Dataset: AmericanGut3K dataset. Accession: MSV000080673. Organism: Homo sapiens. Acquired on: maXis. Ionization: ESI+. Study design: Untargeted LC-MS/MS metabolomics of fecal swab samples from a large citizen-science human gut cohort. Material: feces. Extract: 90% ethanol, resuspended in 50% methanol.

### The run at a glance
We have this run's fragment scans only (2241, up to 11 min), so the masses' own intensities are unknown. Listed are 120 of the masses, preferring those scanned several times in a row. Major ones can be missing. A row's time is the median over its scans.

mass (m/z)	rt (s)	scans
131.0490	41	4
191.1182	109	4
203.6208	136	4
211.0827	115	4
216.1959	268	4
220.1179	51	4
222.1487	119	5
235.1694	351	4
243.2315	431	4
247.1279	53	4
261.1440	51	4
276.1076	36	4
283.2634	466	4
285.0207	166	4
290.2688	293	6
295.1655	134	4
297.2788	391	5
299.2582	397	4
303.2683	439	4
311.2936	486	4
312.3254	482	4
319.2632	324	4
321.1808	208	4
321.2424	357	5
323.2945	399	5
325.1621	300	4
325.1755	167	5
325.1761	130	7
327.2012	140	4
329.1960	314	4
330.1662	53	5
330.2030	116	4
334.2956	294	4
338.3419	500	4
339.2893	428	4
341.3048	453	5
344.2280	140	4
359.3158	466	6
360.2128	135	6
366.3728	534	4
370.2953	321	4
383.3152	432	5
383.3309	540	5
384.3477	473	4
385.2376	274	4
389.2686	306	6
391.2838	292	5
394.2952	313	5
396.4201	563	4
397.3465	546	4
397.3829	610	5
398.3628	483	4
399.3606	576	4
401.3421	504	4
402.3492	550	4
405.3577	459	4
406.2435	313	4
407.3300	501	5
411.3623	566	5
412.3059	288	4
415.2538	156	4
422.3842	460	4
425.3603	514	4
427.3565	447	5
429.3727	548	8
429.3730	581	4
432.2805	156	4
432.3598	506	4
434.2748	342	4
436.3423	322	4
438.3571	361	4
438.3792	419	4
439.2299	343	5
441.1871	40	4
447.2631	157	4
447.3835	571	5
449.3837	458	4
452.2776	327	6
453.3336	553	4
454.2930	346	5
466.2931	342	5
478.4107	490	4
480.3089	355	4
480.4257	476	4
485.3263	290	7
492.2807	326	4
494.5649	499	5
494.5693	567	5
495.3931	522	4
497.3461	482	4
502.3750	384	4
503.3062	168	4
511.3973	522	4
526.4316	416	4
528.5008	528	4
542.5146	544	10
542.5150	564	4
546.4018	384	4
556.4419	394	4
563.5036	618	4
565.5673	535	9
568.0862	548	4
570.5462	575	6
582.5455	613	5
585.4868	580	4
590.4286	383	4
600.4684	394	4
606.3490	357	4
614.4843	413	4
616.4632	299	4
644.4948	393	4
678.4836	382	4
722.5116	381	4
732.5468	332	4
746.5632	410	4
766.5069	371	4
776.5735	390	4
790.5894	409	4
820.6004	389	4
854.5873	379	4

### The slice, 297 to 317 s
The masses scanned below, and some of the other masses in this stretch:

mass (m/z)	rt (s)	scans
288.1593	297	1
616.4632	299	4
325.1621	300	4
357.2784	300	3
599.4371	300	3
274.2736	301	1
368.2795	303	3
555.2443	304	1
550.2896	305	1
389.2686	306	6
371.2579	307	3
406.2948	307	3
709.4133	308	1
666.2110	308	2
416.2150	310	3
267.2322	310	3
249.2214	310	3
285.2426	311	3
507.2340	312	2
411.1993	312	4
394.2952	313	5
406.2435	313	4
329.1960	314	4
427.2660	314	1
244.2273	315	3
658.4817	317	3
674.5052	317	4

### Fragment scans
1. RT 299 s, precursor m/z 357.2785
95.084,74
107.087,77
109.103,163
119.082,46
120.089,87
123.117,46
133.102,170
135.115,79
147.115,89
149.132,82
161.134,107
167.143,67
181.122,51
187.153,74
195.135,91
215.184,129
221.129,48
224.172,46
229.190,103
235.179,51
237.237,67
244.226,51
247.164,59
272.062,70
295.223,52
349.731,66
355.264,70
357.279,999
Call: Fragment formulas: 181.122 C11H17O2+, 167.143 C11H19O+, 149.132 C11H17+, 133.102 C10H13+. Tentative composition C24H37O2+.

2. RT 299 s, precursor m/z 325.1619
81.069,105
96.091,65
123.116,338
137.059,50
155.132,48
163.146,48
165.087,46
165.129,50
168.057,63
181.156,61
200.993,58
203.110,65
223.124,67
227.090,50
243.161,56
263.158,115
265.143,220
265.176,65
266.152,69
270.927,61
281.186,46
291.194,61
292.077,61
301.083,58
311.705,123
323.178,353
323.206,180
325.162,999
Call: Tentative composition C15H26NaO6+. A better scan would help confirm this.

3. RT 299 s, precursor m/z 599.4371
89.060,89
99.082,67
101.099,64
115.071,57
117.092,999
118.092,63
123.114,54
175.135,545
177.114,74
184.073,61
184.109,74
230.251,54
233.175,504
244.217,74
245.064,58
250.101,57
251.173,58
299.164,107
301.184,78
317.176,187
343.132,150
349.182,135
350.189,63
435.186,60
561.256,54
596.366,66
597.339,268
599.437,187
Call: Peaks explained: 245.064 C10H13O7+, 89.060 C4H9O2+. Ion formula C30H63O11+; adduct and structure open.

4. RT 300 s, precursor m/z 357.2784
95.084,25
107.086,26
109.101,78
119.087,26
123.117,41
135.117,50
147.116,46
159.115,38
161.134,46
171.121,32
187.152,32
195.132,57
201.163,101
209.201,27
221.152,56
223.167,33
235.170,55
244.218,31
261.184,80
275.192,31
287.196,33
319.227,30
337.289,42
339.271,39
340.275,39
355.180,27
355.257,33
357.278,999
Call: Fragment formulas: 261.184 C17H25O2+, 201.163 C15H21+, 109.101 C8H13+. Ion formula C24H37O2+; adduct and structure open.

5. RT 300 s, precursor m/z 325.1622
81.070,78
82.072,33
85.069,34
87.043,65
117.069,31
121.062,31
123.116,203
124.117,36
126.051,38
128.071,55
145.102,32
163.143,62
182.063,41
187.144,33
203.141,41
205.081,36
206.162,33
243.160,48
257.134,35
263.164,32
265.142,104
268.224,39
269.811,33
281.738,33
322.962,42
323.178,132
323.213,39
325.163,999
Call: Assigned product ions: 265.142 C15H21O4+, 123.116 C9H15+, 81.070 C6H9+. Tentative composition C15H26NaO6+.

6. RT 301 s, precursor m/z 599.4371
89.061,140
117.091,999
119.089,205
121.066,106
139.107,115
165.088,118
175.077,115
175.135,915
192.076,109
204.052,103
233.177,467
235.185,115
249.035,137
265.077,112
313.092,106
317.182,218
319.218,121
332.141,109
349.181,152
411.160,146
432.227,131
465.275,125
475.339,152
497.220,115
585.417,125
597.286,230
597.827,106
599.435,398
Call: Tentatively PPG (10), CC(O)COC(C)COC(C)COC(C)COC(C)COC(C)COC(C)COC(C)COC(C)COC(C)CO (C30H62O11, [M+H]+). Much of the strong signal is not assigned to this ion.

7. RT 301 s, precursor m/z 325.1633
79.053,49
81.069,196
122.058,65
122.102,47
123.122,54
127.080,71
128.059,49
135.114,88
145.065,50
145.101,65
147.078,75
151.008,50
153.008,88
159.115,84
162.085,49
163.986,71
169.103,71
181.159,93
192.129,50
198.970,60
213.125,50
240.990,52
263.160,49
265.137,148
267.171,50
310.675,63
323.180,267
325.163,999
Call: Tentative composition C15H26NaO6+. A better scan would help confirm this.

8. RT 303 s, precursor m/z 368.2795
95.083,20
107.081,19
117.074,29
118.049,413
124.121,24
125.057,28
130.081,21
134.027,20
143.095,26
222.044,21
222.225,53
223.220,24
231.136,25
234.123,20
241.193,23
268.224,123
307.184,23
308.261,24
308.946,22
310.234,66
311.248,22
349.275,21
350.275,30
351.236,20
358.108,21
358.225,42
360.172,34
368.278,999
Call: Tentative composition C21H38NO4+. (p = 0.82)

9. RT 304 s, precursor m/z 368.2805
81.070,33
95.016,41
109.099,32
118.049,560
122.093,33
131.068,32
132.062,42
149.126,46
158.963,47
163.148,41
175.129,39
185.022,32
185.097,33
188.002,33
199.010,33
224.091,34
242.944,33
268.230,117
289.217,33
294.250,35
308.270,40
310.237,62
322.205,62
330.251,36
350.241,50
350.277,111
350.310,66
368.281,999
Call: Low-mass fragments fit 118.049 C4H8NO3+, 81.070 C6H9+.

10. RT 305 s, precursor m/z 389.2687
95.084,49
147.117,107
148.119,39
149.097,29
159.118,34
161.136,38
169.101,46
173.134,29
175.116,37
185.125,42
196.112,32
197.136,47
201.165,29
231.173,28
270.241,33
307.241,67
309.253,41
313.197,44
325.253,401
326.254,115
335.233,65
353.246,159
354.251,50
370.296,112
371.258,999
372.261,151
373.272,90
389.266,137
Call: Mass differences fit H2O to 371.258, 2 H2O to 353.246, CH2O2 + H2O to 325.253. Fragments: 371.258 C24H35O3+, 353.246 C24H33O2+, 325.253 C23H33O+, 307.241 C23H31+, 147.117 C11H15+, 95.084 C7H11+. Tentatively 3,12-Diketocholanic acid, CC(CCC(=O)O)C1CCC2C3CCC4CC(=O)CCC4(C)C3CC(=O)C12C or a related isomer (C24H36O4, [M+H]+). (p = 0.50).
Candidates for C24H36O4 [M+H]+, with the chance of each:
- 3,12-Diketocholanic acid, CC(CCC(=O)O)C1CCC2C3CCC4CC(=O)CCC4(C)C3CC(=O)C12C, p=0.32
- 7,12-Dioxo-5beta-cholan-24-oic acid, CC(CCC(=O)O)C1CCC2C3C(=O)CC4CCCCC4(C)C3CC(=O)C12C, p=0.05
- other, p=0.63

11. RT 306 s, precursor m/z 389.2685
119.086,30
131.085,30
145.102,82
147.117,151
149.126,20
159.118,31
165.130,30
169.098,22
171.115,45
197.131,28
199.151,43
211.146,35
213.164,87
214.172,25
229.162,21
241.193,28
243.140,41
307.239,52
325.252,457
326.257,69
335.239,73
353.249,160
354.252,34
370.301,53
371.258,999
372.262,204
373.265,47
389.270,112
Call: Mass differences fit H2O to 371.258, CH2O2 + H2O to 325.252. Tentatively 3,12-Diketocholanic acid, CC(CCC(=O)O)C1CCC2C3CCC4CC(=O)CCC4(C)C3CC(=O)C12C (C24H36O4, [M+H]+). A better scan would help confirm this. (p = 0.52).
Candidates for C24H36O4 [M+H]+, with the chance of each:
- 3,12-Diketocholanic acid, CC(CCC(=O)O)C1CCC2C3CCC4CC(=O)CCC4(C)C3CC(=O)C12C, p=0.52
- 3,11-Dioxo-5beta-cholan-24-oic Acid, CC(CCC(=O)O)C1CCC2C3CCC4CC(=O)CCC4(C)C3C(=O)CC12C, p=0.03
- 7,12-Dioxo-5beta-cholan-24-oic acid, CC(CCC(=O)O)C1CCC2C3C(=O)CC4CCCCC4(C)C3CC(=O)C12C, p=0.03
- other, p=0.42

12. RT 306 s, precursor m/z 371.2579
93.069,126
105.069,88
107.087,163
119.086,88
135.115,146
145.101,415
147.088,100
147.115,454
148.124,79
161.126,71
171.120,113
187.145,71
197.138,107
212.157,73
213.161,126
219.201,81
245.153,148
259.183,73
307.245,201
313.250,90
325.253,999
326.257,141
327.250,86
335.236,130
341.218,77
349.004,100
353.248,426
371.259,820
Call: Appears at about the same time as scan 10, and the two masses fit one molecule, C24H36O4, as [M+H]+ there and [M+H-H2O]+ here. The ion is then C24H35O3+.

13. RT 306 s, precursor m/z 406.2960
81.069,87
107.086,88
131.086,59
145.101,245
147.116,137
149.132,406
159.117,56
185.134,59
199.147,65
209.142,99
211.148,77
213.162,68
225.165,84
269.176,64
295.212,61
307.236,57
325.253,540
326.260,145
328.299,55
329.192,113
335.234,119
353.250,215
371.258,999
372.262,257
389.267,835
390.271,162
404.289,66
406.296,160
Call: Appears at about the same time as scan 10, and together they fit one molecule, C24H36O4, as [M+H]+ there and [M+NH4]+ here. The ion is then C24H40NO4+.
Candidates for C24H36O4 [M+NH4]+, with the chance of each:
- 3,12-Diketocholanic acid, CC(CCC(=O)O)C1CCC2C3CCC4CC(=O)CCC4(C)C3CC(=O)C12C, p=0.40
- 3,7-Diketocholanic acid, CC(CCC(=O)O)C1CCC2C3C(=O)CC4CC(=O)CCC4(C)C3CCC12C, p=0.03
- other, p=0.57

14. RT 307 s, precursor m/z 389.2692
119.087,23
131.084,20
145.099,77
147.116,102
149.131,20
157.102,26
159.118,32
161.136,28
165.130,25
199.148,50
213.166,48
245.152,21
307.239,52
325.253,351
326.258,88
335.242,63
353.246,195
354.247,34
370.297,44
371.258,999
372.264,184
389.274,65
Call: Mass differences fit H2O to 371.258, 2 H2O to 353.246, CH2O2 + H2O to 325.253. Assigned product ions: 371.258 C24H35O3+, 353.246 C24H33O2+, 199.148 C15H19+, 147.116 C11H15+. Tentatively 3,12-Diketocholanic acid, CC(CCC(=O)O)C1CCC2C3CCC4CC(=O)CCC4(C)C3CC(=O)C12C or a related isomer (C24H36O4, [M+H]+). (p = 0.51).
Candidates for C24H36O4 [M+H]+, with the chance of each:
- 3,12-Diketocholanic acid, CC(CCC(=O)O)C1CCC2C3CCC4CC(=O)CCC4(C)C3CC(=O)C12C, p=0.32
- 7,12-Dioxo-5beta-cholan-24-oic acid, CC(CCC(=O)O)C1CCC2C3C(=O)CC4CCCCC4(C)C3CC(=O)C12C, p=0.05
- other, p=0.63

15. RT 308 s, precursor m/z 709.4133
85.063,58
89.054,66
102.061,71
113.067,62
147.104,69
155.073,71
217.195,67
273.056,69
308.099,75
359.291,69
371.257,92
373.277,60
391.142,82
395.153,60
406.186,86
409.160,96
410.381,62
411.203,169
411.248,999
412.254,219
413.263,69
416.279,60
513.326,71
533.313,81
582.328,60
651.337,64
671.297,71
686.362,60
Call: Unassigned.

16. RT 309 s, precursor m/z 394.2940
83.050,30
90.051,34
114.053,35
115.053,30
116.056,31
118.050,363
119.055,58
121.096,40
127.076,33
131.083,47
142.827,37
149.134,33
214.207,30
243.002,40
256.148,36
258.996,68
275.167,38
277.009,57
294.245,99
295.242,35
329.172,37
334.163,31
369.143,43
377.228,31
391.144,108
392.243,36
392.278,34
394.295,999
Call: Tentative composition C23H40NO4+. A better scan would help confirm this.

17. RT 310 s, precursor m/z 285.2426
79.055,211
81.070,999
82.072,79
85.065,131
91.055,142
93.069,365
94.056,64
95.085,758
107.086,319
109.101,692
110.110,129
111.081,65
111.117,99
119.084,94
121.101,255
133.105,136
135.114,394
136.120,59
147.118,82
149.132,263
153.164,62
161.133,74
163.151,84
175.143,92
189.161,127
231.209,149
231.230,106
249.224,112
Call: Fragments: 95.085 C7H11+, 81.070 C6H9+. Ion formula C17H33O3+; adduct and structure open. (p = 0.99)

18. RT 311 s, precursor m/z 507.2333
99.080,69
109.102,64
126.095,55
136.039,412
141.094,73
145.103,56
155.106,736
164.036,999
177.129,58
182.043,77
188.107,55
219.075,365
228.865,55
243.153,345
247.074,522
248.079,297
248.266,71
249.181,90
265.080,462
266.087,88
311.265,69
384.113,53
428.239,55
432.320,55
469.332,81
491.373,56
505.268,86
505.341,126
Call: Fragment formulas: 266.087 C9H16NO8+, 265.080 C12H13N2O5+, 249.181 C11H25N2O4+, 219.075 C11H11N2O3+, 155.106 C9H15O2+, 136.039 C7H6NO2+. Ion C25H35N2O9+, likely [M+H]+ of C25H34N2O9; structure open. (p = 0.84).
Candidates for C25H34N2O9 [M+H]+, with the chance of each:
- CC=C(NC(=O)c1cccc(NC=O)c1O)C(=O)OC(C)C(OC(=O)C(C)CC)C(CC)C(=O)OC (in silico), p=0.05
- Antimycin A4a, CCCCC1C(=O)OC(C)C(NC(=O)c2cccc(NC=O)c2O)C(=O)OC(C)C1OC(=O)C(C)C, p=0.04
- Antimycin A4, CCCCC1C(=O)OC(C)C(NC(=O)c2cccc(NC=O)c2O)C(=O)OC(C)C1OC(=O)CCC, p=0.04
- other, p=0.87

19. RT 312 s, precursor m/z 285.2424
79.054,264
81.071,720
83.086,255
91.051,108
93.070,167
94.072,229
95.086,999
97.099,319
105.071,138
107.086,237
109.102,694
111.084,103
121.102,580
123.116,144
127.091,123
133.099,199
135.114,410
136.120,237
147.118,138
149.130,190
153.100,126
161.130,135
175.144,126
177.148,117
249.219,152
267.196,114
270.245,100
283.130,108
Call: Ion formula C17H33O3+; adduct and structure open. This ion alone may not settle the call.

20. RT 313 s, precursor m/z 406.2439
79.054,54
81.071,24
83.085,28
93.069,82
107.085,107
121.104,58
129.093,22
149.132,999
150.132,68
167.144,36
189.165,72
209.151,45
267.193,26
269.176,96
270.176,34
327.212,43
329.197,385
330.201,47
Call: Assigned product ions: 149.132 C11H17+, 107.085 C8H11+, 93.069 C7H9+, 79.054 C6H7+. Ion C19H36NO8+, likely [M+NH4]+ of C19H32O8; structure open. (p = 0.97)

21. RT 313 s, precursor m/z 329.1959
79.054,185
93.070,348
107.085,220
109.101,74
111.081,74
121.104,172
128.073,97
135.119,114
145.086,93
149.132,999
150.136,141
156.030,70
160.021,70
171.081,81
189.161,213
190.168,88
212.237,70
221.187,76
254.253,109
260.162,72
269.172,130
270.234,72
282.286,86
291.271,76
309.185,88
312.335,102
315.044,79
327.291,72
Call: Assigned ions: 149.132 C11H17+, 93.070 C7H9+. Ion formula C17H29O6+; adduct and structure open. (p = 0.96)

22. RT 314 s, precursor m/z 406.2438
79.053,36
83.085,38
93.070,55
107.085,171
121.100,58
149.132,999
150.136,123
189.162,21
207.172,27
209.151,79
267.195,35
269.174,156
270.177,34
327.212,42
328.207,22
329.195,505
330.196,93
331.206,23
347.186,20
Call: Assigned product ions: 329.195 C17H29O6+, 149.132 C11H17+, 107.085 C8H11+. Ion C19H36NO8+, likely [M+NH4]+ of C19H32O8; structure open. (p = 0.99)

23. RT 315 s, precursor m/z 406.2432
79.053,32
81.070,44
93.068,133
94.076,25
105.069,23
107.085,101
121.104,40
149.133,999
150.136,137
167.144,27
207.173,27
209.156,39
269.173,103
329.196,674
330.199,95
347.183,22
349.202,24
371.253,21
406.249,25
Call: Assigned ions: 329.196 C17H29O6+, 149.133 C11H17+, 107.085 C8H11+, 81.070 C6H9+. Ion C19H36NO8+, likely [M+NH4]+ of C19H32O8; structure open. (p = 0.98)

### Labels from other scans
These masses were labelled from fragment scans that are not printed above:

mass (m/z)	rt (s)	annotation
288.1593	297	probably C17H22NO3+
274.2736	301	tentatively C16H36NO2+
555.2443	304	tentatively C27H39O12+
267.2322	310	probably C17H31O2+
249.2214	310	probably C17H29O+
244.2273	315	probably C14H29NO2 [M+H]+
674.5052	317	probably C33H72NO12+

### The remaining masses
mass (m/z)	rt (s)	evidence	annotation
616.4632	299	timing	probably [M+NH4]+ of the molecule that gives 599.4371 (tentatively PPG (10)), usually a lab contaminant
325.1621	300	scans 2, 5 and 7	tentatively C15H26NaO6+
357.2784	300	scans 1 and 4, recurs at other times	tentatively C24H37O2+ (perhaps background, or a peak's tail)
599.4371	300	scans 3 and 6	tentatively PPG (10), C30H62O11 [M+H]+ (the spectrum may be mixed), usually a lab contaminant
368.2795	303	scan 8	tentatively C21H38NO4+
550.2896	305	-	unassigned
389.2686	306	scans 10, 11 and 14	tentatively 3,12-Diketocholanic acid or an isomer, C24H36O4 [M+H]+
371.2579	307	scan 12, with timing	probably [M+H-H2O]+ of the molecule that gives 389.2686 (tentatively 3,12-Diketocholanic acid or an isomer)
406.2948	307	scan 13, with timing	probably [M+NH4]+ of the molecule that gives 389.2686 (tentatively 3,12-Diketocholanic acid or an isomer)
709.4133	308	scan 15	unassigned
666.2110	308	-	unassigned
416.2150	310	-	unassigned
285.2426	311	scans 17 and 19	C17H33O3+
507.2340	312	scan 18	probably C25H34N2O9 [M+H]+
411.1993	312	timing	probably [M+Na]+ of the molecule that gives 406.2435 (C19H32O8)
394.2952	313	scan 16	tentatively C23H40NO4+
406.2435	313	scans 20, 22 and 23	probably C19H32O8 [M+NH4]+
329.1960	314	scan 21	C17H29O6+
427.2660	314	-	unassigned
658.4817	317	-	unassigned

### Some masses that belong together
- At 300 s, 2 masses probably come from one molecule, tentatively PPG (10) (C30H62O11), usually a lab contaminant: 599.4371 [M+H]+ and 616.4632 [M+NH4]+.
- At 306 s, 3 masses probably come from one molecule, tentatively 3,12-Diketocholanic acid or an isomer (C24H36O4): 389.2686 [M+H]+, 406.2948 [M+NH4]+ and 371.2579 [M+H-H2O]+.
- At 313 s, 2 masses probably come from one molecule, C19H32O8: 406.2435 [M+NH4]+ and 411.1993 [M+Na]+.